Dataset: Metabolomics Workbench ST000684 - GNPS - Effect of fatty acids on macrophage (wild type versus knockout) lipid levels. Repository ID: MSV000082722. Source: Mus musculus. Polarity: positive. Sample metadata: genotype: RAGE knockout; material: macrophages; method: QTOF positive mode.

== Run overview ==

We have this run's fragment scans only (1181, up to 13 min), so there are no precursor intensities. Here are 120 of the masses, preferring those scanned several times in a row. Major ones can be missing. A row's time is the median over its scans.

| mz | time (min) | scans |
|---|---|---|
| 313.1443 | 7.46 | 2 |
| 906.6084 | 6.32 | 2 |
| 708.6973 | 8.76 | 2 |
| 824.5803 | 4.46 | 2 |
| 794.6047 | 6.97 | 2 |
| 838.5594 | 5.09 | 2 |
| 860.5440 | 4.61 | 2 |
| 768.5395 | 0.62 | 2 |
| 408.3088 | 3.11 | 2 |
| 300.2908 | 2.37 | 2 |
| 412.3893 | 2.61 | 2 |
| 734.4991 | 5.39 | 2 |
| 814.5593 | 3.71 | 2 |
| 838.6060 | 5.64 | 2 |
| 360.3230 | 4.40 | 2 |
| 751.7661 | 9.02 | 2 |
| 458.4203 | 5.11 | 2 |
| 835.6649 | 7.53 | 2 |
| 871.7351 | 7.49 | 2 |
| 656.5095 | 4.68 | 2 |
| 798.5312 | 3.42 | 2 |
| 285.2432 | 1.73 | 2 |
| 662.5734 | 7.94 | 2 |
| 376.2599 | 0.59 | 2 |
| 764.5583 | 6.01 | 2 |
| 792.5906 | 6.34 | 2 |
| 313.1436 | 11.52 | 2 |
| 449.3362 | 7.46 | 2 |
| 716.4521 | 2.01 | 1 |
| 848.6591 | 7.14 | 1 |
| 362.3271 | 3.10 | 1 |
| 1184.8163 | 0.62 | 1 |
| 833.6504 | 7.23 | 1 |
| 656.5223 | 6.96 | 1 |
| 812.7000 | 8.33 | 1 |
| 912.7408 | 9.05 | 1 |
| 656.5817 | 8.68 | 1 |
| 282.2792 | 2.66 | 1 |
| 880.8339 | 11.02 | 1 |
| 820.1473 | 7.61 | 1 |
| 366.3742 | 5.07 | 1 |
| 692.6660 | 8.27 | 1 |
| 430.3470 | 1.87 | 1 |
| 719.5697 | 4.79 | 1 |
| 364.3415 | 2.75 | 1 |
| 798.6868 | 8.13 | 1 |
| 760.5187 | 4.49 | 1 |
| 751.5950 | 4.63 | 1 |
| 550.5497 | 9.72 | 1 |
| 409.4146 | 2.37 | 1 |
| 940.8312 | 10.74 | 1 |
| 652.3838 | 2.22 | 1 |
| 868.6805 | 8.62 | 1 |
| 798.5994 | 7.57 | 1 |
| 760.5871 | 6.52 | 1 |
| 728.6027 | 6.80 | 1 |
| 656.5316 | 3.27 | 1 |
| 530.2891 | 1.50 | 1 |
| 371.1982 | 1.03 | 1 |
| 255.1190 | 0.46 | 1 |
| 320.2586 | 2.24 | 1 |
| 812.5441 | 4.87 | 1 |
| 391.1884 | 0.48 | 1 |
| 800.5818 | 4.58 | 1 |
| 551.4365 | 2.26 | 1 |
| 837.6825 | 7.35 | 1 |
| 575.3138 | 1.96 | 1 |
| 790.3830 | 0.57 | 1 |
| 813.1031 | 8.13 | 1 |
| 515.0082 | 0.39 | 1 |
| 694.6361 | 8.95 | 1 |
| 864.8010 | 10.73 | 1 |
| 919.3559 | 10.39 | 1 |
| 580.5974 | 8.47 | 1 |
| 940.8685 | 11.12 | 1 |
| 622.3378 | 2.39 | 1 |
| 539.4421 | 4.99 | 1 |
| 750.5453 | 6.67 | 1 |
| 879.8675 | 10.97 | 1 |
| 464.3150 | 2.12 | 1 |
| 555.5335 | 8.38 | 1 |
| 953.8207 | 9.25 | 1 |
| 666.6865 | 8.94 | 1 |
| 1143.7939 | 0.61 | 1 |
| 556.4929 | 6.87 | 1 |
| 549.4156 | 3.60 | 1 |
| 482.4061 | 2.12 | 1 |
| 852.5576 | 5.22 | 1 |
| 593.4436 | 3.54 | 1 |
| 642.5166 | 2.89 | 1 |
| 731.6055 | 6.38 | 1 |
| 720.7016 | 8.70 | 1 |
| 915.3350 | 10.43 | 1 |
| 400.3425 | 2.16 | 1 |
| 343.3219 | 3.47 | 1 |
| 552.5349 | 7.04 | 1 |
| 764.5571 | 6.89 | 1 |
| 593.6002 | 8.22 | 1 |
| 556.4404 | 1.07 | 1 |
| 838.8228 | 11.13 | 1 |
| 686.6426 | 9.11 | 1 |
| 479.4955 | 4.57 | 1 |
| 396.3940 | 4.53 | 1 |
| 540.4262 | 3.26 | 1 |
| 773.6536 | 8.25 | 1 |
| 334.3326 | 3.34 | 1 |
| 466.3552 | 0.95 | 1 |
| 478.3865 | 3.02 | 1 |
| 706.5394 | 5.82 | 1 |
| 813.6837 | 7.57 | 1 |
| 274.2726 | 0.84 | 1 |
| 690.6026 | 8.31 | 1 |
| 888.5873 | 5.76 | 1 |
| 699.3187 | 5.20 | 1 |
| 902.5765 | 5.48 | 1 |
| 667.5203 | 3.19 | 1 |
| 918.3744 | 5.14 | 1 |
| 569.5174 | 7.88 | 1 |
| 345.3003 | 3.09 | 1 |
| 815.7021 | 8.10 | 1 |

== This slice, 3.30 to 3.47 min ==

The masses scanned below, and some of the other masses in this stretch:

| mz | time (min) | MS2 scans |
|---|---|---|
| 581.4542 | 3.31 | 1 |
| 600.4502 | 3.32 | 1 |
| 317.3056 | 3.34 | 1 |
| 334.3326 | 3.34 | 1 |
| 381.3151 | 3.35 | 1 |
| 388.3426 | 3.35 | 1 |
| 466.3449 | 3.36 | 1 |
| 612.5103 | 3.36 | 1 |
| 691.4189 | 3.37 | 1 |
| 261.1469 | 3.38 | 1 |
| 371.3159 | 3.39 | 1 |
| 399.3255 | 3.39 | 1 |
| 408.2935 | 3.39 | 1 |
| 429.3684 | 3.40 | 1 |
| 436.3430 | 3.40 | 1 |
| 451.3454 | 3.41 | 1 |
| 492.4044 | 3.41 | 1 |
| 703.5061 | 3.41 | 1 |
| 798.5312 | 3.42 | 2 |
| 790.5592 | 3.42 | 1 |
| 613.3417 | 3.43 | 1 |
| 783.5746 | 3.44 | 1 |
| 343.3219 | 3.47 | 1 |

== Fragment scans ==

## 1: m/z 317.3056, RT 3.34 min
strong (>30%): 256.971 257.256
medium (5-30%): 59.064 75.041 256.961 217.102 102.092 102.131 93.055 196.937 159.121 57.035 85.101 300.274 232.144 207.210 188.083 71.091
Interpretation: Ion formula probably C19H41O3+.

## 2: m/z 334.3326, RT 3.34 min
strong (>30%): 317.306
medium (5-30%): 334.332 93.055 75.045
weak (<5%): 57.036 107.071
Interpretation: A weak lead: MG O-16:0, C19H40O3, [M+NH4]+. Estimated probability 0.68.
Peak formulas, by exact mass: m/z 334.332 precursor; m/z 317.306 C19H41O3+ (NH3 lost); m/z 93.055 C3H9O3+; m/z 75.045 C3H7O2+

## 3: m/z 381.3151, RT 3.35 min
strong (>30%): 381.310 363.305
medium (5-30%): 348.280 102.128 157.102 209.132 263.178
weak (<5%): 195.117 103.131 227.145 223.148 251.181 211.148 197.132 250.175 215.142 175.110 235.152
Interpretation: Mass differences fit H2O to 363.305. Fragments with one fitting formula: 102.128 C6H16N+. No confident formula. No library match.

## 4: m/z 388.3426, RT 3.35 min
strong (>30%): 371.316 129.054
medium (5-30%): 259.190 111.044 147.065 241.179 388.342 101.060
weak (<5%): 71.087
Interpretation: Composition C22H46NO4+; not identified further. Estimated probability 1.00. Likely class: Fatty Acyls.
Peak formulas, by exact mass: m/z 388.342 precursor; m/z 371.316 C22H43O4+ (NH3 lost); m/z 259.190 C14H27O4+; m/z 147.065 C6H11O4+; m/z 129.054 C6H9O3+; m/z 111.044 C6H7O2+; m/z 101.060 C5H9O2+

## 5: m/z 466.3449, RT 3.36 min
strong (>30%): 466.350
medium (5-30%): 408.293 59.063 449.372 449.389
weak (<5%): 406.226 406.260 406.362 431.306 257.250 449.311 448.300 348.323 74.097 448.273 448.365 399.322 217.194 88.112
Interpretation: Mass differences fit H2O + NH3 to 431.306. Fragments with one fitting formula: 74.097 C4H12N+. No confident formula. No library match.

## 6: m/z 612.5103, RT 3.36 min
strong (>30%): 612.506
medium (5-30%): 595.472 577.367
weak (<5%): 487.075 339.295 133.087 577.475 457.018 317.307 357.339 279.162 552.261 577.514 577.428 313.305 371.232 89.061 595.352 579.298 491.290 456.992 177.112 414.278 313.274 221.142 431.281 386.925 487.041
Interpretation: Mass differences fit H2O + NH3 to 577.475. Fragments with one fitting formula: 133.087 C6H13O3+. No confident formula. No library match.

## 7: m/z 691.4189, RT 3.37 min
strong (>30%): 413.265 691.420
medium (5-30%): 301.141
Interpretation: Ion formula probably C40H60NaO8+. A better scan would help confirm this. Estimated probability 0.86.
Peak formulas, by exact mass: m/z 691.420 precursor; m/z 413.265 C24H38NaO4+; m/z 301.141 C16H22NaO4+

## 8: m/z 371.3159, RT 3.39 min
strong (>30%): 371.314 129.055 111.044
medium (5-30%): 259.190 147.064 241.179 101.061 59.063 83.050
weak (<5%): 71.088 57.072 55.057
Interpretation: Composition C22H43O4+; not identified further. Estimated probability 1.00. Likely class: Fatty Acyls.
Peak formulas, by exact mass: m/z 371.314 precursor; m/z 259.190 C14H27O4+; m/z 241.179 C14H25O3+; m/z 129.055 C6H9O3+; m/z 111.044 C6H7O2+; m/z 101.061 C5H9O2+

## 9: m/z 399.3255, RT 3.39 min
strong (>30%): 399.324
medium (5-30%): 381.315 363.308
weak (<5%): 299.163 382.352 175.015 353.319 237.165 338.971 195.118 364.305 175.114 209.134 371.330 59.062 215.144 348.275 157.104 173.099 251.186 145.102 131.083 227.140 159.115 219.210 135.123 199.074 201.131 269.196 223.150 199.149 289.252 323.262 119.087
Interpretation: Ion formula probably C27H43O2+. This ion alone may not settle the call. Estimated probability 0.82.
Peak formulas, by exact mass: m/z 399.324 precursor; m/z 381.315 C27H41O+ (H2O lost); m/z 371.330 C26H43O+ (CO lost); m/z 353.319 C26H41+ (CH2O2 lost); m/z 289.252 C20H33O+; m/z 219.210 C16H27+; m/z 215.144 C15H19O+; m/z 209.134 C16H17+; m/z 199.149 C15H19+; m/z 195.118 C15H15+; m/z 145.102 C11H13+

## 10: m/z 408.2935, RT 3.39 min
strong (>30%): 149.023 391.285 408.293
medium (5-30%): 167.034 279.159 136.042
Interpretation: Ion formula probably C24H42NO2S+. A better scan would help confirm this. Some main peaks are unassigned, so the spectrum may be mixed.

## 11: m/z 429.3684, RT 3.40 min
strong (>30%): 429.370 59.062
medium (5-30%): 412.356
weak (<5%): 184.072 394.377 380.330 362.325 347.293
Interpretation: Composition C24H49N2O4+; not identified further. This ion alone may not settle the call.

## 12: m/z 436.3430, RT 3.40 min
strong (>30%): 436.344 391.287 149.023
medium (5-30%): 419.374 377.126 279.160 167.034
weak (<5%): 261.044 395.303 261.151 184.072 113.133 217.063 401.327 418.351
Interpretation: Ion formula probably C26H46NO4+. This spectrum alone may not be enough to confirm it.

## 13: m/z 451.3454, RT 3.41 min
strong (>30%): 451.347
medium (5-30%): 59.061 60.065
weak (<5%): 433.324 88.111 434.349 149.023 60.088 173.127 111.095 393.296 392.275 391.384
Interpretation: Fragments with one fitting formula: 88.111 C5H14N+, 59.061 C2H7N2+. No confident formula. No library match.

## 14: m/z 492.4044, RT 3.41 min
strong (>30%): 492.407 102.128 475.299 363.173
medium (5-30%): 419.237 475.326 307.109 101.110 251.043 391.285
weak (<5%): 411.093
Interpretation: Ion formula probably C30H54NO4+. This spectrum alone may not be enough to confirm it.

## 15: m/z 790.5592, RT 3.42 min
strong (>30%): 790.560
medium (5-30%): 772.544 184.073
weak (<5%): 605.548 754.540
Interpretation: Ion formula probably C42H81NO10P+. Estimated probability 0.90. Likely class: Glycerophospholipids.
Peak formulas, by exact mass: m/z 790.560 precursor; m/z 772.544 C42H79NO9P+ (H2O lost); m/z 754.540 C42H77NO8P+ (2 H2O lost); m/z 605.548 C39H73O4+; m/z 184.073 C5H15NO4P+

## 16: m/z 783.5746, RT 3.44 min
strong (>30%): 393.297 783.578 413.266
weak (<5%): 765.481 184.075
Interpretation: Ion C46H80NaO8+, likely [M+Na]+ of C46H80O8; structure open. Estimated probability 0.83.
Peak formulas, by exact mass: m/z 783.578 precursor; m/z 413.266 C24H38NaO4+

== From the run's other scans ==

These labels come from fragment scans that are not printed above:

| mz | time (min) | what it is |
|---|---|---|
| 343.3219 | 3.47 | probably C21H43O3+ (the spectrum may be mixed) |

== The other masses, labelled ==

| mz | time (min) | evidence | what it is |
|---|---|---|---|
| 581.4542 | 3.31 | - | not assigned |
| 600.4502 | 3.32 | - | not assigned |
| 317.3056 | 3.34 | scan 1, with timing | probably [M+H]+ of the molecule that gives 334.3326 (tentatively MG O-16:0) |
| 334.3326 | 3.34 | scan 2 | tentatively MG O-16:0, C19H40O3 [M+NH4]+ |
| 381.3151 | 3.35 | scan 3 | not assigned |
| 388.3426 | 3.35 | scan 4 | C22H46NO4+ |
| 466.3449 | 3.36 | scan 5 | not assigned |
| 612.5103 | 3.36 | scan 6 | not assigned |
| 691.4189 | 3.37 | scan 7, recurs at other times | tentatively C40H60NaO8+ (perhaps background, or a peak's tail) |
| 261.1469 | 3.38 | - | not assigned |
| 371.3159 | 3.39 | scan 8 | C22H43O4+ |
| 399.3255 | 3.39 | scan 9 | tentatively C27H43O2+ |
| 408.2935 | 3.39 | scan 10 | tentatively C24H42NO2S+ (the spectrum may be mixed) |
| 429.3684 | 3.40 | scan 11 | probably C24H49N2O4+ |
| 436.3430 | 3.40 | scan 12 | tentatively C26H46NO4+ |
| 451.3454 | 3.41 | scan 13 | not assigned |
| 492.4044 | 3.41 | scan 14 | tentatively C30H54NO4+ |
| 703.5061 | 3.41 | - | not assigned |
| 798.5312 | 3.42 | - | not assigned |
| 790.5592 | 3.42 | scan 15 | tentatively C42H81NO10P+ |
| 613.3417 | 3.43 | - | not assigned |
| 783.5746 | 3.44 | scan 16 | probably C46H80O8 [M+Na]+ |

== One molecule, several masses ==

- At 3.34 min, 2 masses probably come from one molecule, tentatively MG O-16:0 (C19H40O3): 334.3326 [M+NH4]+ and 317.3056 [M+H]+.